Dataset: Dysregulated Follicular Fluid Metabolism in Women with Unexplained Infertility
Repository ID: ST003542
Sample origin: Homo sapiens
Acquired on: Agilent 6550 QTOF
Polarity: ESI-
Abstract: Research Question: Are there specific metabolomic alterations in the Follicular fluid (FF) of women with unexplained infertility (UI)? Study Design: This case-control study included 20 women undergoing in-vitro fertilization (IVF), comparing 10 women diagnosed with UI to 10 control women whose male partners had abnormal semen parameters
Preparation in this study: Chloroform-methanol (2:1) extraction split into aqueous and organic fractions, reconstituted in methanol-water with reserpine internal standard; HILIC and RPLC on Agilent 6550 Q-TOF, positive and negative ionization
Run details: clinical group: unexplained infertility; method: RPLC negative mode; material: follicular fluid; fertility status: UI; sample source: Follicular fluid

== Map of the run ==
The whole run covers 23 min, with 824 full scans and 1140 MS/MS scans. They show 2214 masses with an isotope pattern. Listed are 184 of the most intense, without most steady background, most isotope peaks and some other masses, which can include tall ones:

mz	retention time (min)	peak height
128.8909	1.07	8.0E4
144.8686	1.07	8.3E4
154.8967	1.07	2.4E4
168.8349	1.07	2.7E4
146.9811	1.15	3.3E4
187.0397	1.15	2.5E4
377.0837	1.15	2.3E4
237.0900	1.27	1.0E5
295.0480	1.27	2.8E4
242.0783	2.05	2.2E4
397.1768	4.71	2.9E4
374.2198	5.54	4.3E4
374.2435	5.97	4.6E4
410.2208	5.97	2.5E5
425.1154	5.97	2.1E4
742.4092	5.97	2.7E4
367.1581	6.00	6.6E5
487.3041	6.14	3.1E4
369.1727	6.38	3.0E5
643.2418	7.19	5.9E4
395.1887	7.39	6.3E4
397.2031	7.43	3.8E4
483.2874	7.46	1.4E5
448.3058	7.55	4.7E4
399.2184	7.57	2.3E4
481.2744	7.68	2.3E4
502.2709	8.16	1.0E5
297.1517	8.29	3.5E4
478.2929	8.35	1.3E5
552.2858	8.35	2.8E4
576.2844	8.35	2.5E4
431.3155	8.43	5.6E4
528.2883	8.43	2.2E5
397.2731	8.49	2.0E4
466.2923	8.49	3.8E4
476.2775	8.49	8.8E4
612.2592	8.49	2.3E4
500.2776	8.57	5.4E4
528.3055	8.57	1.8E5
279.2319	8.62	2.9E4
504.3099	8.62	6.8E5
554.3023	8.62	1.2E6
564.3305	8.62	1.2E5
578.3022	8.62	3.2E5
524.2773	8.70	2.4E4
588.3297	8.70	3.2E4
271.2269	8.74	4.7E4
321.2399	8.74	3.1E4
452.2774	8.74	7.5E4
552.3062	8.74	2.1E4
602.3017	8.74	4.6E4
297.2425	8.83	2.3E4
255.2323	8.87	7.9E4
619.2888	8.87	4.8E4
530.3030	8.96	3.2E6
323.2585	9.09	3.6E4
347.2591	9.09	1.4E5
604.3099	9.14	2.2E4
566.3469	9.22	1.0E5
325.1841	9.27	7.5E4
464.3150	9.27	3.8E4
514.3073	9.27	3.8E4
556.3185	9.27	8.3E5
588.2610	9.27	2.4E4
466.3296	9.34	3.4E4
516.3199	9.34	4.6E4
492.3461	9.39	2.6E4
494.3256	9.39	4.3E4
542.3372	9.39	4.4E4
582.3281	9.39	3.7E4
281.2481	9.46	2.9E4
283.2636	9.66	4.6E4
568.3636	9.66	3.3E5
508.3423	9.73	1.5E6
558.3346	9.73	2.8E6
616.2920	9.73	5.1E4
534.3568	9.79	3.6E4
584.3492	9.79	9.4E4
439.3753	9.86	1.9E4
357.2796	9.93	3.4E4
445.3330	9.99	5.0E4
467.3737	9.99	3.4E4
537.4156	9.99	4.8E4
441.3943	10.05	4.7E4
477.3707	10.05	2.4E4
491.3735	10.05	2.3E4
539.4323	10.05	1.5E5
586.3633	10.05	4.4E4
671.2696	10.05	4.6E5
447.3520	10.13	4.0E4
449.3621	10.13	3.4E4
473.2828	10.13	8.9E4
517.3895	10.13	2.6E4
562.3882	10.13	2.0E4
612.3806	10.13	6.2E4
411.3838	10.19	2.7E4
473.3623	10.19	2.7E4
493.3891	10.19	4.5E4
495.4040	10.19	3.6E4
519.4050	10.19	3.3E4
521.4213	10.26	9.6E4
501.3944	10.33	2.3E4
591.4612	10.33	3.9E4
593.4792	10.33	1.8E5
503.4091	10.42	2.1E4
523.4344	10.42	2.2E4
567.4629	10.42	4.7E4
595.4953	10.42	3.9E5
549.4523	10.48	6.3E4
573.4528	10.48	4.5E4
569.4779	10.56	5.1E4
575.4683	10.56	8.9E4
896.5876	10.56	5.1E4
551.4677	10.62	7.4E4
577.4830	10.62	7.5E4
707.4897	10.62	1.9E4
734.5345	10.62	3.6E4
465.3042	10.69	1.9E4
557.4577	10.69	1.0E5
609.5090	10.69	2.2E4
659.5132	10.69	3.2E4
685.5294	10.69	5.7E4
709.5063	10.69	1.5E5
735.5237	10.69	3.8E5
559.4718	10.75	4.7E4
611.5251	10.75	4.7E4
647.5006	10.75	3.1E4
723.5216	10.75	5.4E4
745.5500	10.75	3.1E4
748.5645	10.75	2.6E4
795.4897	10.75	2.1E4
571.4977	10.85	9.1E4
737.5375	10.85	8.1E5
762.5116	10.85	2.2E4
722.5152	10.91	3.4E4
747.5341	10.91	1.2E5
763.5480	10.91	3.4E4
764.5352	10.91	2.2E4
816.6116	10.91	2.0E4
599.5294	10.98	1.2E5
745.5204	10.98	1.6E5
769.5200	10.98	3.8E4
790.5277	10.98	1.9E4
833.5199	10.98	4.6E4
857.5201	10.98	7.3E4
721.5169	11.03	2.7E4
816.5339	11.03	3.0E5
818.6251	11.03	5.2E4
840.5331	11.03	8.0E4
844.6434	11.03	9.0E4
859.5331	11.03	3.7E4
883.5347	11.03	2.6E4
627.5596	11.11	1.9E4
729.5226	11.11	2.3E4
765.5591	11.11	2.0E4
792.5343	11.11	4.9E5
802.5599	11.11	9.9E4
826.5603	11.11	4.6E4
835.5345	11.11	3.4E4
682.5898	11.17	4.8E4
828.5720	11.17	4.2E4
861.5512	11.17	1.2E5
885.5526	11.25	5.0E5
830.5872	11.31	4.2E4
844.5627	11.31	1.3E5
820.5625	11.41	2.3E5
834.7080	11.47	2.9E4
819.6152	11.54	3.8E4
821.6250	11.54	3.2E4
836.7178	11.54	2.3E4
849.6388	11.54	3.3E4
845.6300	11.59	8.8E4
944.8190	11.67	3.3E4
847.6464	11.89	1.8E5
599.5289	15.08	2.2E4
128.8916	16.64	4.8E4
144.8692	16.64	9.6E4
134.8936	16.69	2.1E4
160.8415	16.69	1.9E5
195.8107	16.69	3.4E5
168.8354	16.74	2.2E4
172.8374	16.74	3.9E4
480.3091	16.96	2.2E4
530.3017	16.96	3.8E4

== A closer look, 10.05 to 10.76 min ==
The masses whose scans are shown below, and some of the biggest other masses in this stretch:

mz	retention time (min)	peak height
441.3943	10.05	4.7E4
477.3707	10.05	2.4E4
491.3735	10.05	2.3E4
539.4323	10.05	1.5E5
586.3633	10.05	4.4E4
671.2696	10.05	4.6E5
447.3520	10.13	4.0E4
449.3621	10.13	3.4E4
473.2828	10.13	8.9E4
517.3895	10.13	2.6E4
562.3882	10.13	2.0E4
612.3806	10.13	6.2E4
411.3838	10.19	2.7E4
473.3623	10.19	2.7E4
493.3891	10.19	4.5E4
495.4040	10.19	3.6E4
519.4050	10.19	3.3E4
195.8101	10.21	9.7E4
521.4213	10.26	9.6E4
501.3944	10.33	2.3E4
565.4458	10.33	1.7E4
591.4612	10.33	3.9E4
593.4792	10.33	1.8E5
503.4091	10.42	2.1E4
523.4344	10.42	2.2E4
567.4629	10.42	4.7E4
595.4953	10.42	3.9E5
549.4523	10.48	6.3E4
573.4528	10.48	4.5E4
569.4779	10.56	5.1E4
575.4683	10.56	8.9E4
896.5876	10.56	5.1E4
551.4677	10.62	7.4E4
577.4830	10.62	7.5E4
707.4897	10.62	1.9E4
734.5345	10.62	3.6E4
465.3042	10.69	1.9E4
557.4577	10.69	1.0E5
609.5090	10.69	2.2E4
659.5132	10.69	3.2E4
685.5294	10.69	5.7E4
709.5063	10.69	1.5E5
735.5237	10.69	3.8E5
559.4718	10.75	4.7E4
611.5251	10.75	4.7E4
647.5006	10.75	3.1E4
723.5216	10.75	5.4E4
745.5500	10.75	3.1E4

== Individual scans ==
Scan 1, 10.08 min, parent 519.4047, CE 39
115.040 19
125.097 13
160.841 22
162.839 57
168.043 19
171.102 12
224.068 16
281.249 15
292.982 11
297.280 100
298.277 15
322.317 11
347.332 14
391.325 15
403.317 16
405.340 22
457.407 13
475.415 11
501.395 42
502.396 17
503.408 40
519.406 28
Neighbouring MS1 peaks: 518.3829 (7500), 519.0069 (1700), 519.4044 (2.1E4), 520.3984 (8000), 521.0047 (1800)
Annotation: Mass differences fit H2O to 501.395, CO2 to 475.415.

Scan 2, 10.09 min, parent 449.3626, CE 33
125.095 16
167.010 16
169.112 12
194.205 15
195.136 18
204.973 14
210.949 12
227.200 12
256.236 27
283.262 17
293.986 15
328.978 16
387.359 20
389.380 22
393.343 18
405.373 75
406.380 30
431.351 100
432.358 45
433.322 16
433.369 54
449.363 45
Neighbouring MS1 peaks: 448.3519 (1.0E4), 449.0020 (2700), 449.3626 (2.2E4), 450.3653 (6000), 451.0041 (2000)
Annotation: Composition C28H49O4-; not identified further. A better scan would help confirm this.

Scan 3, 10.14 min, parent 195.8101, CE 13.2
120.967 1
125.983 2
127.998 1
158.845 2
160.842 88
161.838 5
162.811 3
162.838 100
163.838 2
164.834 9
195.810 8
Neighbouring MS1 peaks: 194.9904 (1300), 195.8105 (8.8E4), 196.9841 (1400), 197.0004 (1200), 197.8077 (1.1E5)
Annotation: Likely inorganic or metal-containing ion. (p = 0.80)

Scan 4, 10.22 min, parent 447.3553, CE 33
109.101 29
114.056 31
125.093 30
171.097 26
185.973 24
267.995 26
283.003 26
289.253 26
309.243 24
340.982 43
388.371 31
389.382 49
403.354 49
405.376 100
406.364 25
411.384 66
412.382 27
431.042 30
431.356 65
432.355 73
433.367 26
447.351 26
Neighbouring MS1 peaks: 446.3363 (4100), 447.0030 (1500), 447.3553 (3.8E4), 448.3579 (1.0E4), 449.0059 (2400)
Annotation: No annotation.

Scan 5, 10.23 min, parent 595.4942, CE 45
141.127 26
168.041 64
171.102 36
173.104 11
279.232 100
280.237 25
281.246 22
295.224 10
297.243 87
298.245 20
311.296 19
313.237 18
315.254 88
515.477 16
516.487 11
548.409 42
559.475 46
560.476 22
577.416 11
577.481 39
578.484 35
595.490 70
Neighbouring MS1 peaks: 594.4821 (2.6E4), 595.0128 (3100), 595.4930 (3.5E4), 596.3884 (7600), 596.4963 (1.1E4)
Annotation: Composition C36H67O6-; not identified further. (p = 0.96). Likely class: Fatty Acyls. A better scan would help confirm this.
Peak assignments: 141.127 = C9H17O-; 168.041 = C8H8O4-•; 171.102 = C9H15O3-; 279.232 = C18H31O2-; 281.246 = C18H33O2-; 295.224 = C18H31O3-; 313.237 = C18H33O4-; 515.477 = C35H63O2- loss of CH4O4; 516.487 = C35H64O2-•; 577.481 = C36H65O5- loss of H2O; 578.484 = C36H66O5-•; 595.490 = C36H67O6- precursor

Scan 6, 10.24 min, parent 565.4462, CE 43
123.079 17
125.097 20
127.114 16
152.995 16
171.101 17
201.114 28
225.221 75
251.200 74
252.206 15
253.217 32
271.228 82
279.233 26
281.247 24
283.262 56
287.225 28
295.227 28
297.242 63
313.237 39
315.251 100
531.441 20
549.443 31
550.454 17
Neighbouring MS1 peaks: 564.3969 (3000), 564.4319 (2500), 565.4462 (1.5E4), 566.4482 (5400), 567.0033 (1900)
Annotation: Best ion formula, uncertain: C34H61O6-. A better scan would help confirm this. (p = 0.80).
Peak assignments: 125.097 = C8H13O-; 171.101 = C9H15O3-; 225.221 = C15H29O-; 251.200 = C16H27O2-; 253.217 = C16H29O2-; 281.247 = C18H33O2-; 283.262 = C18H35O2-; 295.227 = C18H31O3-; 297.242 = C18H33O3-; 313.237 = C18H33O4-; 315.251 = C18H35O4-

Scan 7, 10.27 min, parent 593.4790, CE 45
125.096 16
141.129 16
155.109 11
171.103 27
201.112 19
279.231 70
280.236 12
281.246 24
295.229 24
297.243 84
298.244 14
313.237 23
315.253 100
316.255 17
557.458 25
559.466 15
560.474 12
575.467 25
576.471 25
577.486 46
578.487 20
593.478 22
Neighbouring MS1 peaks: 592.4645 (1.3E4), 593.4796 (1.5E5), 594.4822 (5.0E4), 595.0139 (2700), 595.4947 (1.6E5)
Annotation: Mass differences fit H2O to 575.467, 2 H2O to 557.458.

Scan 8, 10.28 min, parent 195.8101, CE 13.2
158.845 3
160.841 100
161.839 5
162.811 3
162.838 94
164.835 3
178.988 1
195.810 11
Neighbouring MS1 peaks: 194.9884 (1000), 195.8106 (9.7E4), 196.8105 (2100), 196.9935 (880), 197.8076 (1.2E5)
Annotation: Likely inorganic or metal-containing ion. (p = 0.80)

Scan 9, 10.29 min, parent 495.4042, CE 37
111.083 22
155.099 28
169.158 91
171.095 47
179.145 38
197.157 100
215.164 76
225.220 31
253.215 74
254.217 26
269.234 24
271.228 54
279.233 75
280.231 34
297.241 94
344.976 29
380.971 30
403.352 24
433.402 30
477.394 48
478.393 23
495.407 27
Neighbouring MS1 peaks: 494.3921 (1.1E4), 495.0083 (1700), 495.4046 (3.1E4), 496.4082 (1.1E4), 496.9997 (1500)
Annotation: Composition C30H55O5-; not identified further. A better scan would help confirm this.

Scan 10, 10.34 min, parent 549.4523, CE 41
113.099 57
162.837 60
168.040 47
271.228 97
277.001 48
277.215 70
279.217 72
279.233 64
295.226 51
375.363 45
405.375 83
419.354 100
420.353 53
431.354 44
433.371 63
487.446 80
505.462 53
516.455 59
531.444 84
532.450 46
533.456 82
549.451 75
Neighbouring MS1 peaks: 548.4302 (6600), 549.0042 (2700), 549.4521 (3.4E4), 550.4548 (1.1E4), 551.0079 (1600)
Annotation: Best ion formula, uncertain: C33H62N2O2P-. A better scan would help confirm this.

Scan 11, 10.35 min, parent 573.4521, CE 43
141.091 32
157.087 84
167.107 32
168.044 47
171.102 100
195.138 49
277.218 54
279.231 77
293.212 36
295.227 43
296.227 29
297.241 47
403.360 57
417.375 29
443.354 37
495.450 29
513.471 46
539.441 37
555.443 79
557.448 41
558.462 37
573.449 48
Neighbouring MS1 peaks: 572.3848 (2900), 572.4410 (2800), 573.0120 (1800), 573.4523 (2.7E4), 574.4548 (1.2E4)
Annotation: Best ion formula, uncertain: C36H61O5-. A better scan would help confirm this.

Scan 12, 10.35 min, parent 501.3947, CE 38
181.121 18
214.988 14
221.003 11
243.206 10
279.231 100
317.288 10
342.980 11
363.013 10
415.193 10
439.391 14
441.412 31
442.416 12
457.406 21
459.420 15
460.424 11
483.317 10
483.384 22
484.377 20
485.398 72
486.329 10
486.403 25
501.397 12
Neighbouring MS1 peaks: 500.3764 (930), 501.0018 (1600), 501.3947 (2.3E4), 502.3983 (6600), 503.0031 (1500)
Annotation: Best ion formula, uncertain: C32H53O4-. A better scan would help confirm this.

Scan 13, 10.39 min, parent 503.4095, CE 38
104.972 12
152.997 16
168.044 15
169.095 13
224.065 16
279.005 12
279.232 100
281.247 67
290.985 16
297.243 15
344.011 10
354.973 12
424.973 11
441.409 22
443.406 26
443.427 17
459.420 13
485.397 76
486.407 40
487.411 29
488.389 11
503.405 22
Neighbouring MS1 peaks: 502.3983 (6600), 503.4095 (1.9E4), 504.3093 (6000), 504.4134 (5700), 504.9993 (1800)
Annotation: Best ion formula, uncertain: C32H55O4-. A better scan would help confirm this.

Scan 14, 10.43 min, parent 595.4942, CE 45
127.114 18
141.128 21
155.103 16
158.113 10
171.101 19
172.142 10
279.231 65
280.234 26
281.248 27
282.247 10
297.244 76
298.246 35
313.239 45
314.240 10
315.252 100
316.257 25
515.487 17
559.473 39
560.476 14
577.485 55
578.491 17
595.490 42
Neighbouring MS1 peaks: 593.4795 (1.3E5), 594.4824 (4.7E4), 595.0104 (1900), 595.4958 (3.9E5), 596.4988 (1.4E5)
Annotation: Possibly a dimer of the ion at 297.244. Mass differences fit H2O to 577.485, 2 H2O to 559.473.

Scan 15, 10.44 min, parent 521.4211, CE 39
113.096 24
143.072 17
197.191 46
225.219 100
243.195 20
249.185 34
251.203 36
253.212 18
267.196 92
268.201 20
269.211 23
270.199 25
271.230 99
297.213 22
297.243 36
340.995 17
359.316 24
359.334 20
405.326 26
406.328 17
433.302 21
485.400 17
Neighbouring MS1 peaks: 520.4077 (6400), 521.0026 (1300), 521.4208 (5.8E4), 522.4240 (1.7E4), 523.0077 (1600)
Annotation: Mass differences fit 2 H2O to 485.400.

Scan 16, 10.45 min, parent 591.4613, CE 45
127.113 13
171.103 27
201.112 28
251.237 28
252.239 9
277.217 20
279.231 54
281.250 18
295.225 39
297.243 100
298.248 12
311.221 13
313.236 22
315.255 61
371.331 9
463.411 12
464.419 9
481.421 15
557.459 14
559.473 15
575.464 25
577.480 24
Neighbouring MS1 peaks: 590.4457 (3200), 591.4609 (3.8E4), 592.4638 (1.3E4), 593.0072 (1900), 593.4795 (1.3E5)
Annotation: Best ion formula, uncertain: C36H63O6-. The call may need more than this one scan. (p = 0.59).
Peak assignments: 201.112 = C10H17O4-; 251.237 = C17H31O-; 279.231 = C18H31O2-; 295.225 = C18H31O3-; 297.243 = C18H33O3-; 311.221 = C18H31O4-; 313.236 = C18H33O4-; 371.331 = C26H43O-; 463.411 = C30H55O3-; 481.421 = C30H57O4-

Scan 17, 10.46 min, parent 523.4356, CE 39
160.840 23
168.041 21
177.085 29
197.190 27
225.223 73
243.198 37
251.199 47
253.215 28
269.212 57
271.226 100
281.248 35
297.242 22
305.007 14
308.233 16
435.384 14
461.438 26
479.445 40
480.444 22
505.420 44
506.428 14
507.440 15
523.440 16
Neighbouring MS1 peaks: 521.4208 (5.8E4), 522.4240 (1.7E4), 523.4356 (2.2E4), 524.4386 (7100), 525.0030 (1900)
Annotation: Best ion formula, uncertain: C32H59O5-. A better scan would help confirm this.

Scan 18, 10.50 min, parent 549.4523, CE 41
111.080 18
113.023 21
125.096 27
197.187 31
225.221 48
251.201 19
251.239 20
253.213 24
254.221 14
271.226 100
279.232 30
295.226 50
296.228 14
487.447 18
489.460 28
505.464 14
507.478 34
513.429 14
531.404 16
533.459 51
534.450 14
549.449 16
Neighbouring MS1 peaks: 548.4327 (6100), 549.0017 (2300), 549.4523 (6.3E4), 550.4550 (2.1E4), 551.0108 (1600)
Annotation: Best ion formula, uncertain: C33H62N2O2P-. A better scan would help confirm this.

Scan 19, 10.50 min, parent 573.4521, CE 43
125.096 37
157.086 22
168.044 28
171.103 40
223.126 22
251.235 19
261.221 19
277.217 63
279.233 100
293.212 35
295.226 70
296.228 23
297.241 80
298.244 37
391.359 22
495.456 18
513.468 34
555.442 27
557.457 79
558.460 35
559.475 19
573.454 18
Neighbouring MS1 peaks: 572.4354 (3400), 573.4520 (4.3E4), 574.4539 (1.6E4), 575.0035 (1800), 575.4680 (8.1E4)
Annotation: Best ion formula, uncertain: C36H61O5-. A better scan would help confirm this.

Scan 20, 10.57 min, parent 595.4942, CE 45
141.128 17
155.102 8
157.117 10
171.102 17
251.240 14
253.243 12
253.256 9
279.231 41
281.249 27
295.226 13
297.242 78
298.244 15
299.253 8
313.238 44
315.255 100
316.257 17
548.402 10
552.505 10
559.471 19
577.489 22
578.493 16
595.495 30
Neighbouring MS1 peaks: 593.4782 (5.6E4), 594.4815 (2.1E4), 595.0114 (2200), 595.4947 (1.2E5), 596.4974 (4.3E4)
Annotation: Composition C36H67O6-; not identified further. A better scan would help confirm this.

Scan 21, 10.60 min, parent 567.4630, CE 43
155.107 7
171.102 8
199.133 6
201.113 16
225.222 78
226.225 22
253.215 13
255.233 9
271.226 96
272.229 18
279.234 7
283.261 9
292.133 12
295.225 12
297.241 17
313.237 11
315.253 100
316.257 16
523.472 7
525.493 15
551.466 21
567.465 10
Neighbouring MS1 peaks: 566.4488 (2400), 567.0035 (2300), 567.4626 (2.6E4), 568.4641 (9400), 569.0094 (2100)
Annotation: Unassigned.

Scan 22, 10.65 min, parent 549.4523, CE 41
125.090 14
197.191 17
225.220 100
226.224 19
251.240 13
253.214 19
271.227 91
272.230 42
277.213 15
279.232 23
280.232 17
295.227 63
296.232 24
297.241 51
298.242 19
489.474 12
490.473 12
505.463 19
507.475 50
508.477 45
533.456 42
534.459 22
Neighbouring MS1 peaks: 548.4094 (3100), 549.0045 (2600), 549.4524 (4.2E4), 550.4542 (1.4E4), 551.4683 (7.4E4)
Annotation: Mass differences fit CO2 to 505.463.

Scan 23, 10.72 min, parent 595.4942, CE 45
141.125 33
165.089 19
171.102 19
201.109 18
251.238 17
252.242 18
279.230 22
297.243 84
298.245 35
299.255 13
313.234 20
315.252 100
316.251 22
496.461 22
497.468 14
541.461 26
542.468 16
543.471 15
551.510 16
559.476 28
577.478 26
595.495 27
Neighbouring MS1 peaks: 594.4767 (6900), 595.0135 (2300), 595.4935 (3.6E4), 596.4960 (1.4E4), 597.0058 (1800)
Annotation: Possibly a dimer of the ion at 297.243. Mass differences fit 3 H2O to 541.461.

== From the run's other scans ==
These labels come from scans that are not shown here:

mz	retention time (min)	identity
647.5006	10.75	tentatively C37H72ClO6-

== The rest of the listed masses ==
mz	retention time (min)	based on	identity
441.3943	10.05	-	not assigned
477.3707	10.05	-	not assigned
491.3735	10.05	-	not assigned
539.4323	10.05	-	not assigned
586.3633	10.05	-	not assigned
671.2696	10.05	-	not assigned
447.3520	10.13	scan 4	not assigned
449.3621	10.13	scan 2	probably C28H49O4-
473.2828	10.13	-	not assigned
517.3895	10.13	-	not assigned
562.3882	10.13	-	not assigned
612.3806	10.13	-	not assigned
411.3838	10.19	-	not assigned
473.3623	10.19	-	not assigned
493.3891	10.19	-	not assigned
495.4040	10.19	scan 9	probably C30H55O5-
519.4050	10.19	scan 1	not assigned
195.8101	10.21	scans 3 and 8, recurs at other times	probably an inorganic or metal-containing ion (perhaps background, or a peak's tail)
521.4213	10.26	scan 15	not assigned
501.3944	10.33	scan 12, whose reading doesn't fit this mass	not assigned
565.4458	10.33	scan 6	tentatively C34H61O6-
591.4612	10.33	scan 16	tentatively C36H63O6-
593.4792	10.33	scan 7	not assigned
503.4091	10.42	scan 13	tentatively C32H55O4-
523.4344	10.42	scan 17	tentatively C32H59O5-
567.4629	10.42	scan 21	not assigned
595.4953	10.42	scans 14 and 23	not assigned
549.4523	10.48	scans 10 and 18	tentatively C33H62N2O2P-
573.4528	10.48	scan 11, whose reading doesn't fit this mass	not assigned
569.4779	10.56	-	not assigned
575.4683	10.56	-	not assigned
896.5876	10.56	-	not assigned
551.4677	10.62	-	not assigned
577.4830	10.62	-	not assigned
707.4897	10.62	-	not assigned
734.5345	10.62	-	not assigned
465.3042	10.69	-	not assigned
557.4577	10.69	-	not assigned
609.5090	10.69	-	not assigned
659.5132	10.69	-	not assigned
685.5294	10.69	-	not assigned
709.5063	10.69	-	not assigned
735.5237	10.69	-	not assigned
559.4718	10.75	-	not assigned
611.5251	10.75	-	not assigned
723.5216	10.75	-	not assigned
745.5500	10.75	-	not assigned